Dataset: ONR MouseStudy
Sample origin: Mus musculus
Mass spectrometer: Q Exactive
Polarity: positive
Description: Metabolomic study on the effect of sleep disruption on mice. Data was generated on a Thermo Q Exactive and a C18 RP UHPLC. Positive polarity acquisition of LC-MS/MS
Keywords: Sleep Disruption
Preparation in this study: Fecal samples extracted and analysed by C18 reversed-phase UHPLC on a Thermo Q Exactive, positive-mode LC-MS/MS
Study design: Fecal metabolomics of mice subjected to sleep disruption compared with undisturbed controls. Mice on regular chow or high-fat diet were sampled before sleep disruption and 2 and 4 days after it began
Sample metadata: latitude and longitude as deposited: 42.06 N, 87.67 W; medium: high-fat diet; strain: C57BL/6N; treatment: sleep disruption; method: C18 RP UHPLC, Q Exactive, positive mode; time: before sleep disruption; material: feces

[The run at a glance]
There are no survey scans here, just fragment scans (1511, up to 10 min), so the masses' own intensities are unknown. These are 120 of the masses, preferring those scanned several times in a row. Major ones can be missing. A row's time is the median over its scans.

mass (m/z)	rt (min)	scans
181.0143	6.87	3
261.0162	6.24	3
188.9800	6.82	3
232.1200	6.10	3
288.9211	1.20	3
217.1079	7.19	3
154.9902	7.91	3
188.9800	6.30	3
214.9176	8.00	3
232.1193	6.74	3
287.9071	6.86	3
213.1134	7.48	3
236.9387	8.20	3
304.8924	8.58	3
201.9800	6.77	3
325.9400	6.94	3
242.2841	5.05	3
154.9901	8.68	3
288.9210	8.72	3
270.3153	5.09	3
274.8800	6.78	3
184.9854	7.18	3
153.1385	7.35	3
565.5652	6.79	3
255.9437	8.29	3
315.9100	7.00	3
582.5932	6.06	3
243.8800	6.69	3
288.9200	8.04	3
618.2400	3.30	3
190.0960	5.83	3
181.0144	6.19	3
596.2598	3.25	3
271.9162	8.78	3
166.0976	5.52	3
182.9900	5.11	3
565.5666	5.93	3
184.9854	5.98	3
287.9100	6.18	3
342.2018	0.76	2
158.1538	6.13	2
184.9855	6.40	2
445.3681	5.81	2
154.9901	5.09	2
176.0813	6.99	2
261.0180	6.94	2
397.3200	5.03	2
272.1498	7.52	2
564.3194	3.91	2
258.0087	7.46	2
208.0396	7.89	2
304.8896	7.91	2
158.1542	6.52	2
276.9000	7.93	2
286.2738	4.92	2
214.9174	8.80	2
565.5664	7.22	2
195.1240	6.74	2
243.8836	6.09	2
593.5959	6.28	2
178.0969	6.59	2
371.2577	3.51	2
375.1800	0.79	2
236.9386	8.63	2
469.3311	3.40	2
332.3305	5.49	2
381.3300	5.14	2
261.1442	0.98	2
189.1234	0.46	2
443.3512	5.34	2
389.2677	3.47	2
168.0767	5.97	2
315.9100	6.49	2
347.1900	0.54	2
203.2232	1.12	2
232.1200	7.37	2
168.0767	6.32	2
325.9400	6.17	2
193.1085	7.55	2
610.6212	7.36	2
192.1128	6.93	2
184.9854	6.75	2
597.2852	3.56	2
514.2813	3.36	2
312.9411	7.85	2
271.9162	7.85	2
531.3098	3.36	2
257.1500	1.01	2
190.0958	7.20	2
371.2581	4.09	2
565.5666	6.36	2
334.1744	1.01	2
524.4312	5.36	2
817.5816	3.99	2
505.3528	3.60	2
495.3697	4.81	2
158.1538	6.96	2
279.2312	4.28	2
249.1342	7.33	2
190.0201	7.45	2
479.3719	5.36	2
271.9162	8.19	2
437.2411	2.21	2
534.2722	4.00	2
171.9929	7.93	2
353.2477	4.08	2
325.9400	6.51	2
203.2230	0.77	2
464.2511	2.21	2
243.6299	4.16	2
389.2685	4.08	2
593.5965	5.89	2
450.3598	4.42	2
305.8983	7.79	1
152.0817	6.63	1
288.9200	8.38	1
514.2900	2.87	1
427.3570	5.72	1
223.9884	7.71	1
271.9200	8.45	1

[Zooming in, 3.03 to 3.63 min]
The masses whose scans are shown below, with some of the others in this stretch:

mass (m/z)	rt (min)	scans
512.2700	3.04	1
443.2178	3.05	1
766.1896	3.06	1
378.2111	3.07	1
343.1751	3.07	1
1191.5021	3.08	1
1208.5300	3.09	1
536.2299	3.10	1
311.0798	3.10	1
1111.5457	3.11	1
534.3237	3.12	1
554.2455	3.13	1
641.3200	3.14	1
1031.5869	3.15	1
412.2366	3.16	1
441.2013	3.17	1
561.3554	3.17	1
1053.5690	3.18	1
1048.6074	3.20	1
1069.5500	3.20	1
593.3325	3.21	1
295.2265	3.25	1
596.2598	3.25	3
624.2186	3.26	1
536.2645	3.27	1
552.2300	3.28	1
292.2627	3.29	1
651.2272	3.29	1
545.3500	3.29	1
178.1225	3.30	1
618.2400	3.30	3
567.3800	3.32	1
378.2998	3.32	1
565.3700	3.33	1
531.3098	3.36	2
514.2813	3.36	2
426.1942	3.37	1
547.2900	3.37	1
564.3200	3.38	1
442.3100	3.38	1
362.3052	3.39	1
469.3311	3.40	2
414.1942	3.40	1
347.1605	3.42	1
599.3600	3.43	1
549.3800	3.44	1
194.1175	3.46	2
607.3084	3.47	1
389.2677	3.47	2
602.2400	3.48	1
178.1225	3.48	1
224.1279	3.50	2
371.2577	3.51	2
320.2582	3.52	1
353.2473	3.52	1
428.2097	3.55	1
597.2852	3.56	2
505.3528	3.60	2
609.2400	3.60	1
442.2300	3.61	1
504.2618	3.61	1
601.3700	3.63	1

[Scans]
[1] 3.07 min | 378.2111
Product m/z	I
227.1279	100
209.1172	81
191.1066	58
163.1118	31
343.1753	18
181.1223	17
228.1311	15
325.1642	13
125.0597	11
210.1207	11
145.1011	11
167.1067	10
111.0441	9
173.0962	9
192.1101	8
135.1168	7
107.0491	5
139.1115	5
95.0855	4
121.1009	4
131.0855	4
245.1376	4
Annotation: Likely formula C17H28O8 ([M+NH4]+, ion C17H32NO8+). Estimated probability 0.97.
Assigned peaks:
- m/z 95.0855 C7H11+
- m/z 107.0491 C7H7O+
- m/z 111.0441 C6H7O2+
- m/z 121.1009 C9H13+
- m/z 125.0597 C7H9O2+
- m/z 131.0855 C10H11+
- m/z 135.1168 C10H15+
- m/z 139.1115 C9H15O+
- m/z 145.1011 C11H13+
- m/z 163.1118 C11H15O+
- m/z 167.1067 C10H15O2+
- m/z 173.0962 C12H13O+
- m/z 181.1223 C11H17O2+
- m/z 191.1066 C12H15O2+
- m/z 227.1279 C12H19O4+
- m/z 245.1376 C12H21O5+
- m/z 325.1642 C17H25O6+ (2 H2O + NH3 lost)
- m/z 343.1753 C17H27O7+ (H2O + NH3 lost)

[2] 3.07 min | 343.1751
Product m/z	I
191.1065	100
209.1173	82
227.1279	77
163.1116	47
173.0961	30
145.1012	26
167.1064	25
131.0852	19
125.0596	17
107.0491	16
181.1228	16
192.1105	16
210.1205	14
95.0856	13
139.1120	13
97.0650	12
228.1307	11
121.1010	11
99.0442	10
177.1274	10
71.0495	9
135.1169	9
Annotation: Elutes with scan 1, and together they fit one molecule, C17H28O8, as [M+NH4]+ there and [M+H-H2O]+ here. That would make the ion C17H27O7+.
Assigned peaks:
- m/z 71.0495 C4H7O+
- m/z 95.0856 C7H11+
- m/z 97.0650 C6H9O+
- m/z 99.0442 C5H7O2+
- m/z 107.0491 C7H7O+
- m/z 121.1010 C9H13+
- m/z 125.0596 C7H9O2+
- m/z 131.0852 C10H11+
- m/z 135.1169 C10H15+
- m/z 139.1120 C9H15O+
- m/z 145.1012 C11H13+
- m/z 163.1116 C11H15O+
- m/z 167.1064 C10H15O2+
- m/z 173.0961 C12H13O+
- m/z 177.1274 C12H17O+
- m/z 181.1228 C11H17O2+
- m/z 191.1065 C12H15O2+
- m/z 209.1173 C12H17O3+
- m/z 227.1279 C12H19O4+

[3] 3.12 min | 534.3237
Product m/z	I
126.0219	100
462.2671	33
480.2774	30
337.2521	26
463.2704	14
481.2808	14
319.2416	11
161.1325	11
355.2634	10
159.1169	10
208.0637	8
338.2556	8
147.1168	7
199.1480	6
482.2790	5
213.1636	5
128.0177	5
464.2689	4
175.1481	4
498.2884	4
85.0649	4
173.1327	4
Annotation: Ion formula probably C30H48NO5S+. Estimated probability 0.51.
Assigned peaks:
- m/z 126.0219 C2H8NO3S+
- m/z 147.1168 C11H15+
- m/z 159.1169 C12H15+
- m/z 161.1325 C12H17+
- m/z 175.1481 C13H19+
- m/z 199.1480 C15H19+
- m/z 208.0637 C7H14NO4S+
- m/z 213.1636 C16H21+
- m/z 319.2416 C24H31+
- m/z 337.2521 C24H33O+
- m/z 355.2634 C24H35O2+
- m/z 462.2671 C26H40NO4S+ (C4H8O lost)
- m/z 480.2774 C26H42NO5S+ (C4H6 lost)

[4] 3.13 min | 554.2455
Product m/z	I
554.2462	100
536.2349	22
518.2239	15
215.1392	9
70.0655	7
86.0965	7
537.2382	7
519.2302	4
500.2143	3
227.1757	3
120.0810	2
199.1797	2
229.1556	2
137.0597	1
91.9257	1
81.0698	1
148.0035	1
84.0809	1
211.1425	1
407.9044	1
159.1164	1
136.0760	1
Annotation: Mass differences fit H2O to 536.2349, 2 H2O to 518.2239, 3 H2O to 500.2143. By mass alone: 120.0810 C8H10N+, 86.0965 C5H12N+, 70.0655 C4H8N+.

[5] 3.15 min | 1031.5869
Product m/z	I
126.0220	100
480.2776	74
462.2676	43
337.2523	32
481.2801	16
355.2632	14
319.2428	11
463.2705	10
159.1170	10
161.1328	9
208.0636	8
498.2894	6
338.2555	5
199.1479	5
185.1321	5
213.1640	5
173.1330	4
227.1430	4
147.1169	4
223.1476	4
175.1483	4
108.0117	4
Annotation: Composition C52H91N2O14S2+; not identified further. Estimated probability 1.00. Likely class: Steroids and steroid derivatives.
Assigned peaks:
- m/z 126.0220 C2H8NO3S+
- m/z 159.1170 C12H15+
- m/z 161.1328 C12H17+
- m/z 173.1330 C13H17+
- m/z 185.1321 C14H17+
- m/z 199.1479 C15H19+
- m/z 208.0636 C7H14NO4S+
- m/z 213.1640 C16H21+
- m/z 227.1430 C16H19O+
- m/z 355.2632 C24H35O2+

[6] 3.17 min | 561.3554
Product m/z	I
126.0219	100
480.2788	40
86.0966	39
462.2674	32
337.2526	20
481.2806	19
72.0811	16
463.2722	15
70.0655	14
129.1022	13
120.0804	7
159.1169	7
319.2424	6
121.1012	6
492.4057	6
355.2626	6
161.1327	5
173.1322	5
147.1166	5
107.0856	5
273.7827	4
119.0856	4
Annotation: Ion formula probably C28H53N2O7S+. Estimated probability 0.68. Likely class: Steroids and steroid derivatives.
Possible structures for C28H49NO7S [M+NH4]+ (probability):
- CCC1C(O)C2C3CCC(C(C)CCC(=O)NCCS(=O)(=O)O)C3(C)CC(O)C2C2(C)CCC(O)CC12, p=0.10
- COC1(OC)CCC2(C)C(CC(O)C3C2CCC2(C)C(C(C)CCC(=O)NCCS(=O)(=O)O)CCC32)C1 (in silico), p=0.06
- none of these, p=0.84
Assigned peaks:
- m/z 70.0655 C4H8N+
- m/z 72.0811 C4H10N+
- m/z 86.0966 C5H12N+
- m/z 107.0856 C8H11+
- m/z 120.0804 C8H10N+
- m/z 121.1012 C9H13+
- m/z 126.0219 C2H8NO3S+
- m/z 129.1022 C6H13N2O+
- m/z 147.1166 C11H15+
- m/z 159.1169 C12H15+
- m/z 161.1327 C12H17+
- m/z 173.1322 C13H17+
- m/z 319.2424 C16H35N2O2S+
- m/z 337.2526 C16H37N2O3S+
- m/z 462.2674 C26H40NO4S+
- m/z 480.2788 C26H42NO5S+

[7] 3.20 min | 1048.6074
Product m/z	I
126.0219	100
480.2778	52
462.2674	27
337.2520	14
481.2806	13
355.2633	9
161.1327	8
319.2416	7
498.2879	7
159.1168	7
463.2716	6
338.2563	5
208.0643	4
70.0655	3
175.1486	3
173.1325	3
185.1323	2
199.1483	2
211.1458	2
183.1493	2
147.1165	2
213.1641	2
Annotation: By mass alone: 161.1327 C12H17+, 159.1168 C12H15+.

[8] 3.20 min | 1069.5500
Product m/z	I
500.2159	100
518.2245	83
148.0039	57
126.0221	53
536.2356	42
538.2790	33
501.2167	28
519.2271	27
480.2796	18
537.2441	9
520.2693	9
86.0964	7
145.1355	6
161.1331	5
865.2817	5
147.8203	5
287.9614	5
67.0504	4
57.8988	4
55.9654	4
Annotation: By mass alone: 161.1331 C12H17+, 86.0964 C5H12N+.

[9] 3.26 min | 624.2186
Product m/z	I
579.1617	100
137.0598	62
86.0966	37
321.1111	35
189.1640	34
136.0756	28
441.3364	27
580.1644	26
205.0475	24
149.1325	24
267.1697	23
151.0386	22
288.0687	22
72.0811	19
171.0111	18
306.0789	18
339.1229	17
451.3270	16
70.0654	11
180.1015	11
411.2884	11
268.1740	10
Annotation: Mass differences fit C2H7N to 579.1617. By mass alone: 149.1325 C11H17+, 86.0966 C5H12N+, 72.0811 C4H10N+, 70.0654 C4H8N+.

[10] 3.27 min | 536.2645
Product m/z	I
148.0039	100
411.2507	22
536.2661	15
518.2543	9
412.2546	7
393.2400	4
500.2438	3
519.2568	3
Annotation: Tentatively CC(CCC(=O)NCCS(=O)(=O)O)C1CCC2C3C(O)CC4CC(O)CCC4(C)C3CC(=O)C12C or a related isomer (C26H43NO7S, [M+Na]+). Estimated probability 0.64. Likely class: Steroids and steroid derivatives.
Assigned peaks:
- m/z 411.2507 C24H36NaO4+
- m/z 518.2543 C26H41NNaO6S+ (H2O lost)
- m/z 536.2661 precursor

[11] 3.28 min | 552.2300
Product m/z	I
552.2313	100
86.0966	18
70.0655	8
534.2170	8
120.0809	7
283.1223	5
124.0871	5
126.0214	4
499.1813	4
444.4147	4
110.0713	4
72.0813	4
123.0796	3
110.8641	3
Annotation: By mass alone: 120.0809 C8H10N+, 86.0966 C5H12N+, 72.0813 C4H10N+, 70.0655 C4H8N+.

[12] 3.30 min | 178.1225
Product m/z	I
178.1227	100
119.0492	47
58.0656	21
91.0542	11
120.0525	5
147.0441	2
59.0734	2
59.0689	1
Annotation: Composition C11H16NO+; not identified further. Estimated probability 1.00. Likely class: Benzene and substituted derivatives.
Possible structures for C11H16NO [M]+ (probability):
- (3-formylphenyl)methyl-trimethylazanium, C[N+](C)(C)Cc1cccc(C=O)c1, p=0.34
- (2-formylphenyl)methyl-trimethylazanium, C[N+](C)(C)Cc1ccccc1C=O, p=0.27
- trimethyl(phenacyl)azanium, C[N+](C)(C)CC(=O)c1ccccc1, p=0.16
- (4-formylphenyl)methyl-trimethylazanium, C[N+](C)(C)Cc1ccc(C=O)cc1, p=0.04
- none of these, p=0.19
Assigned peaks:
- m/z 58.0656 C3H8N+
- m/z 91.0542 C7H7+ (C4H9NO lost)
- m/z 119.0492 C8H7O+ (C3H9N lost)
- m/z 178.1227 precursor

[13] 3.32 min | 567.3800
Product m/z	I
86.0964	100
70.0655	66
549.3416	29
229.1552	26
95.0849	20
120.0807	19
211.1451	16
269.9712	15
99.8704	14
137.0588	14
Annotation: By mass alone: 120.0807 C8H10N+, 95.0849 C7H11+, 86.0964 C5H12N+, 70.0655 C4H8N+.

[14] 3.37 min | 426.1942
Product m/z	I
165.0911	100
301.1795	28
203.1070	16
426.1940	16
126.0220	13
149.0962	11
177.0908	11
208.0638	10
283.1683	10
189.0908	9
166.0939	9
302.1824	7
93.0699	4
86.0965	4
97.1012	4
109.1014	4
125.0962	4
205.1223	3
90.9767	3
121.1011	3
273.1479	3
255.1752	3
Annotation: Likely formula C21H31NO6S ([M+H]+, ion C21H32NO6S+). Estimated probability 0.82.
Assigned peaks:
- m/z 86.0965 C5H12N+
- m/z 93.0699 C7H9+
- m/z 126.0220 C2H8NO3S+
- m/z 149.0962 C10H13O+
- m/z 165.0911 C10H13O2+
- m/z 177.0908 C11H13O2+
- m/z 189.0908 C12H13O2+
- m/z 203.1070 C13H15O2+
- m/z 208.0638 C7H14NO4S+
- m/z 283.1683 C19H23O2+
- m/z 301.1795 C19H25O3+
- m/z 426.1940 precursor

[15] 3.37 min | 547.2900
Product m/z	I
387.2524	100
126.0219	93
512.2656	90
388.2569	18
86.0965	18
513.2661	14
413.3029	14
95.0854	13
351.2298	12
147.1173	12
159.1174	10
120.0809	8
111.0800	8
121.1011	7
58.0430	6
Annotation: By mass alone: 159.1174 C12H15+, 147.1173 C11H15+, 121.1011 C9H13+, 120.0809 C8H10N+, 95.0854 C7H11+, 86.0965 C5H12N+.

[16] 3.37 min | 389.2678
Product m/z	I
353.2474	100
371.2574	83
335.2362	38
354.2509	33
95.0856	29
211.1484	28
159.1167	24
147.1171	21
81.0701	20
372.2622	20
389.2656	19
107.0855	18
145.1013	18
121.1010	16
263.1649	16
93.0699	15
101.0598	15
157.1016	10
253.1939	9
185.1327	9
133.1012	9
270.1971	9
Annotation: Composition C24H37O4+; not identified further. Estimated probability 1.00.
Assigned peaks:
- m/z 81.0701 C6H9+
- m/z 93.0699 C7H9+
- m/z 95.0856 C7H11+
- m/z 101.0598 C5H9O2+
- m/z 107.0855 C8H11+
- m/z 121.1010 C9H13+
- m/z 133.1012 C10H13+
- m/z 145.1013 C11H13+
- m/z 147.1171 C11H15+
- m/z 157.1016 C12H13+
- m/z 159.1167 C12H15+
- m/z 185.1327 C14H17+
- m/z 211.1484 C16H19+
- m/z 253.1939 C19H25+
- m/z 263.1649 C16H23O3+
- m/z 335.2362 C24H31O+ (3 H2O lost)
- m/z 353.2474 C24H33O2+ (2 H2O lost)
- m/z 371.2574 C24H35O3+ (H2O lost)
- m/z 389.2656 precursor

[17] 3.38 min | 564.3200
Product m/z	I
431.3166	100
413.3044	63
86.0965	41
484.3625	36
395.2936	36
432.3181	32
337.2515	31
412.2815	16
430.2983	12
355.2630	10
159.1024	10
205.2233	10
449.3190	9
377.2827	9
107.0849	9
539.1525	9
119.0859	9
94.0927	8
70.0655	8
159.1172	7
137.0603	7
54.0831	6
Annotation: Composition C27H50NO9S+; not identified further.

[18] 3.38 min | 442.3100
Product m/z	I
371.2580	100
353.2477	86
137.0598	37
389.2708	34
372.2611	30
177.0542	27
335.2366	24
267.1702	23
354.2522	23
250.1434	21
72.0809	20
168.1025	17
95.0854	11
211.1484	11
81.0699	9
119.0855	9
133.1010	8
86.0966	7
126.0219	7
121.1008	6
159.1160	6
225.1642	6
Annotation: By mass alone: 159.1160 C12H15+, 133.1010 C10H13+, 121.1008 C9H13+, 119.0855 C9H11+, 95.0854 C7H11+, 86.0966 C5H12N+, 81.0699 C6H9+, 72.0809 C4H10N+.

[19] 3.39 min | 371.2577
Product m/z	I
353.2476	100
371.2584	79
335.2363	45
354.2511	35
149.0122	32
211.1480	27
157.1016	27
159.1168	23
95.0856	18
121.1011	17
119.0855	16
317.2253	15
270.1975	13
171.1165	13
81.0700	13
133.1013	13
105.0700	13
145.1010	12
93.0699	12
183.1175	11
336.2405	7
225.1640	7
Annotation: Composition C24H35O3+; not identified further. Estimated probability 1.00. Likely class: Steroids and steroid derivatives.
Assigned peaks:
- m/z 81.0700 C6H9+
- m/z 93.0699 C7H9+
- m/z 95.0856 C7H11+
- m/z 105.0700 C8H9+
- m/z 119.0855 C9H11+
- m/z 121.1011 C9H13+
- m/z 133.1013 C10H13+
- m/z 145.1010 C11H13+
- m/z 157.1016 C12H13+
- m/z 159.1168 C12H15+
- m/z 171.1165 C13H15+
- m/z 183.1175 C14H15+
- m/z 211.1480 C16H19+
- m/z 225.1640 C17H21+
- m/z 270.1975 C19H26O+•
- m/z 317.2253 C24H29+ (3 H2O lost)
- m/z 335.2363 C24H31O+ (2 H2O lost)
- m/z 353.2476 C24H33O2+ (H2O lost)
- m/z 371.2584 precursor

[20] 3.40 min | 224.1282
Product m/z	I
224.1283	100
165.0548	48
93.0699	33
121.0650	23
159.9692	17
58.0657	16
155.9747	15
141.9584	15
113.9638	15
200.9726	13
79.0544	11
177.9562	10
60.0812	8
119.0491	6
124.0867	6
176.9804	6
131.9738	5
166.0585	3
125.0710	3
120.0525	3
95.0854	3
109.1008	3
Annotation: Composition C12H18NO3+; not identified further. Estimated probability 0.99.
Assigned peaks:
- m/z 58.0657 C3H8N+
- m/z 60.0812 C3H10N+
- m/z 79.0544 C6H7+
- m/z 93.0699 C7H9+
- m/z 95.0854 C7H11+
- m/z 109.1008 C8H13+
- m/z 119.0491 C8H7O+
- m/z 121.0650 C8H9O+
- m/z 165.0548 C9H9O3+ (C3H9N lost)
- m/z 224.1283 precursor

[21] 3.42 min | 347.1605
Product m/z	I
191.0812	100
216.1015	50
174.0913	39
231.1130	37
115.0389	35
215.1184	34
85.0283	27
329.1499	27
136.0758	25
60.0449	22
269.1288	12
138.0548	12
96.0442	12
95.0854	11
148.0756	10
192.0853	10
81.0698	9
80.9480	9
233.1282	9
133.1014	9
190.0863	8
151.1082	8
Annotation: Mass differences fit H2O to 329.1499, C5H8O4 to 215.1184. Ranked ion formulas (unconfirmed): C18H23N2O5+, score 0.85. If right, neutral C18H22N2O5, [M+H]+. If C18H23N2O5+: peaks explained: 329.1499 C18H21N2O4+, 269.1288 C16H17N2O2+, 233.1282 C13H17N2O2+, 231.1130 C13H15N2O2+, 216.1015 C13H14NO2+, 215.1184 C13H15N2O+, 191.0812 C10H11N2O2+, 190.0863 C11H12NO2+, 174.0913 C11H12NO+, 151.1082 C5H15N2O3+, 148.0756 C9H10NO+, 138.0548 C7H8NO2+, 136.0758 C8H10NO+, 133.1014 C10H13+, 115.0389 C5H7O3+, 96.0442 C5H6NO+, 95.0854 C7H11+, 85.0283 C4H5O2+, 81.0698 C6H9+, 60.0449 C2H6NO+.

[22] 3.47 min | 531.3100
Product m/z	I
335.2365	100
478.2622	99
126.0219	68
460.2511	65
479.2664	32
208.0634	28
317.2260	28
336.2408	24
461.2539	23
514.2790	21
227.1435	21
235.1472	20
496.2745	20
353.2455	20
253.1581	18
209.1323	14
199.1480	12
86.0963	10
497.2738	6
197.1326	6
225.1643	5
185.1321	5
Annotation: Likely formula C26H43NO7S ([M+NH4]+, ion C26H47N2O7S+). Estimated probability 0.96. Likely class: Steroids and steroid derivatives.
Possible structures for C26H43NO7S [M+NH4]+ (probability):
- 7-oxo-taurodeoxycholate, CC(CCC(=O)NCCS(=O)(=O)O)C1CCC2C3C(=O)CC4CC(O)CCC4(C)C3CC(O)C12C, p=0.44
- none of these, p=0.56
Assigned peaks:
- m/z 86.0963 C5H12N+
- m/z 126.0219 C2H8NO3S+
- m/z 185.1321 C14H17+
- m/z 197.1326 C15H17+
- m/z 199.1480 C15H19+
- m/z 208.0634 C7H14NO4S+
- m/z 225.1643 C17H21+
- m/z 227.1435 C16H19O+
- m/z 460.2511 C26H38NO4S+
- m/z 478.2622 C26H40NO5S+ (2 H2O + NH3 lost)
- m/z 496.2745 C26H42NO6S+ (H2O + NH3 lost)

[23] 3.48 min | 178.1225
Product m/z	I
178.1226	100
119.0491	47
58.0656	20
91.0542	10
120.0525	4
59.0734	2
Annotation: Composition C11H16NO+; not identified further. Estimated probability 1.00. Likely class: Benzene and substituted derivatives.
Possible structures for C11H16NO [M]+ (probability):
- (3-formylphenyl)methyl-trimethylazanium, C[N+](C)(C)Cc1cccc(C=O)c1, p=0.34
- (2-formylphenyl)methyl-trimethylazanium, C[N+](C)(C)Cc1ccccc1C=O, p=0.27
- trimethyl(phenacyl)azanium, C[N+](C)(C)CC(=O)c1ccccc1, p=0.16
- (4-formylphenyl)methyl-trimethylazanium, C[N+](C)(C)Cc1ccc(C=O)cc1, p=0.04
- none of these, p=0.19
Assigned peaks:
- m/z 58.0656 C3H8N+
- m/z 91.0542 C7H7+ (C4H9NO lost)
- m/z 119.0491 C8H7O+ (C3H9N lost)
- m/z 178.1226 precursor

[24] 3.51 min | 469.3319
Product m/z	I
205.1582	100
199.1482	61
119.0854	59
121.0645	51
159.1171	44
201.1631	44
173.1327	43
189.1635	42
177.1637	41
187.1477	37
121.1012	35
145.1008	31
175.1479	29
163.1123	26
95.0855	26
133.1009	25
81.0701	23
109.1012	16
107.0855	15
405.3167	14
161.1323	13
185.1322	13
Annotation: Level 3: related to the [M+H-H2O]+ ion of Asiatic Acid, CC1CCC2(C(=O)O)CCC3(C)C(=CCC4C5(C)CC(O)C(O)C(C)(CO)C5CCC43C)C2C1C, with -H2 (-2.0157 Da). Ion formula C30H45O4+. The formula is firmer than the structure.
Assigned peaks:
- m/z 81.0701 C6H9+
- m/z 95.0855 C7H11+
- m/z 107.0855 C8H11+
- m/z 109.1012 C8H13+
- m/z 119.0854 C9H11+
- m/z 121.1012 C9H13+
- m/z 133.1009 C10H13+
- m/z 145.1008 C11H13+
- m/z 159.1171 C12H15+
- m/z 161.1323 C12H17+
- m/z 173.1327 C13H17+
- m/z 175.1479 C13H19+
- m/z 177.1637 C13H21+
- m/z 185.1322 C14H17+
- m/z 187.1477 C14H19+
- m/z 189.1635 C14H21+
- m/z 199.1482 C15H19+
- m/z 201.1631 C15H21+
- m/z 205.1582 C14H21O+
- m/z 405.3167 C29H41O+ (CH2O2 + H2O lost)

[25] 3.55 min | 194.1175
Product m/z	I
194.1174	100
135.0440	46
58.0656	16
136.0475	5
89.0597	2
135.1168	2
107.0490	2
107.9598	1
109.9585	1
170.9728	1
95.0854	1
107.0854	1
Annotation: Composition C11H16NO2+; not identified further. Estimated probability 1.00.
Assigned peaks:
- m/z 58.0656 C3H8N+
- m/z 135.0440 C8H7O2+ (C3H9N lost)
- m/z 135.1168 C10H15+ (CHNO2 lost)
- m/z 194.1174 precursor

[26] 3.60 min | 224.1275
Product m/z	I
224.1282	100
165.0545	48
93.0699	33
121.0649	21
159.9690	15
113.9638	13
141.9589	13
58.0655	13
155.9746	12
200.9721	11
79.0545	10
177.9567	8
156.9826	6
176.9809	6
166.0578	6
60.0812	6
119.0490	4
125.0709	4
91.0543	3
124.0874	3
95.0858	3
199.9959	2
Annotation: Composition C12H18NO3+; not identified further. Estimated probability 0.99.
Assigned peaks:
- m/z 58.0655 C3H8N+
- m/z 60.0812 C3H10N+
- m/z 79.0545 C6H7+
- m/z 91.0543 C7H7+
- m/z 93.0699 C7H9+
- m/z 95.0858 C7H11+
- m/z 119.0490 C8H7O+
- m/z 121.0649 C8H9O+
- m/z 165.0545 C9H9O3+ (C3H9N lost)
- m/z 224.1282 precursor

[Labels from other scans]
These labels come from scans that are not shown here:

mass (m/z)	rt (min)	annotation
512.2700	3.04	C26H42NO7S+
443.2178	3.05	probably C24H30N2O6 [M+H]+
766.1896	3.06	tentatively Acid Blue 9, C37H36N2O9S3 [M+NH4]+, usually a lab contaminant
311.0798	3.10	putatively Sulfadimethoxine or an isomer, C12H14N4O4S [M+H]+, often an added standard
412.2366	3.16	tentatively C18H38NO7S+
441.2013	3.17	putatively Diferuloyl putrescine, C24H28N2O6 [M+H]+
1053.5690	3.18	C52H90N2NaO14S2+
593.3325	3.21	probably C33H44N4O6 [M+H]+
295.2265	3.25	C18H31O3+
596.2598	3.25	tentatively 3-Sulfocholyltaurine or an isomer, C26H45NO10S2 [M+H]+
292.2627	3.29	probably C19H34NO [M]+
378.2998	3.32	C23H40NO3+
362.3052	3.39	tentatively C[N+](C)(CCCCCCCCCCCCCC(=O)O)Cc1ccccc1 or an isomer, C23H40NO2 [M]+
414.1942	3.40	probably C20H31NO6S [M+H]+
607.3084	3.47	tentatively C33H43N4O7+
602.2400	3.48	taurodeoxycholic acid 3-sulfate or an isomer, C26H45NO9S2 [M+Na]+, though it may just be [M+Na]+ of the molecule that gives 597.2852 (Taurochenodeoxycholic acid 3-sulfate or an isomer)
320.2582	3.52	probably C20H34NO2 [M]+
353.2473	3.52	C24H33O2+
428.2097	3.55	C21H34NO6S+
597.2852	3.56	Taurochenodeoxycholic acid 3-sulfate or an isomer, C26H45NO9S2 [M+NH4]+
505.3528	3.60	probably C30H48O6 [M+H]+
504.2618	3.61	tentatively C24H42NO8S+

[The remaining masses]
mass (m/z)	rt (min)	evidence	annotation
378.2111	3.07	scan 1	probably C17H28O8 [M+NH4]+
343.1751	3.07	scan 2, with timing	probably [M+H-H2O]+ of the molecule that gives 378.2111 (C17H28O8)
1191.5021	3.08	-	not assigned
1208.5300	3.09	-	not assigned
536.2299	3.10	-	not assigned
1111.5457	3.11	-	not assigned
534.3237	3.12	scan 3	tentatively C30H48NO5S+
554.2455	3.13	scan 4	not assigned
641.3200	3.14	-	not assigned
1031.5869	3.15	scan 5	C52H91N2O14S2+
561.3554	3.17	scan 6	tentatively C28H53N2O7S+
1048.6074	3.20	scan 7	not assigned
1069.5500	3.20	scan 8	not assigned
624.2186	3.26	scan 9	not assigned
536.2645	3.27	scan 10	tentatively CC(CCC(=O)NCCS(=O)(=O)O)C1CCC2C3C(O)CC4CC(O)CCC4(C)C3CC(=O)C12C or an isomer, C26H43NO7S [M+Na]+
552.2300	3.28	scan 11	not assigned
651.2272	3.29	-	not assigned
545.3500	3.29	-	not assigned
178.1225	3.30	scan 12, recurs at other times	C11H16NO+ (perhaps background, or a peak's tail)
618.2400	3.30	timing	probably [M+Na]+ of the molecule that gives 596.2598 (tentatively 3-Sulfocholyltaurine or an isomer)
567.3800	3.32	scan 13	not assigned
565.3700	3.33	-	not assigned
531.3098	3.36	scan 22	probably C26H43NO7S [M+NH4]+
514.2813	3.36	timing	probably [M+H]+ of the molecule that gives 531.3098 (C26H43NO7S)
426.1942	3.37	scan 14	probably C21H31NO6S [M+H]+
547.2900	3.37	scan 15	not assigned
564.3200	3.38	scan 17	probably C27H50NO9S+
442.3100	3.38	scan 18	not assigned
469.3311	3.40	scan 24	C30H45O4+
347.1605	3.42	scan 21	not assigned
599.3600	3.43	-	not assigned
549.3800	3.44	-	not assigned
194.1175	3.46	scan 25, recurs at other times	C11H16NO2+ (perhaps background, or a peak's tail)
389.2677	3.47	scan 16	C24H37O4+
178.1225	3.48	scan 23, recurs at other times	C11H16NO+ (perhaps background, or a peak's tail)
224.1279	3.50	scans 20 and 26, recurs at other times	C12H18NO3+ (perhaps background, or a peak's tail)
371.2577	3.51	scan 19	C24H35O3+
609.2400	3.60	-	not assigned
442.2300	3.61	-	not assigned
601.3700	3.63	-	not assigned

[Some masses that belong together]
- At 3.07 min, 2 masses probably come from one molecule, C17H28O8: 378.2111 [M+NH4]+ and 343.1751 [M+H-H2O]+.
- At 3.25 min, 2 masses probably come from one molecule, tentatively 3-Sulfocholyltaurine or an isomer (C26H45NO10S2): 596.2598 [M+H]+ and 618.2400 [M+Na]+.
- At 3.36 min, 2 masses probably come from one molecule, C26H43NO7S: 531.3098 [M+NH4]+ and 514.2813 [M+H]+.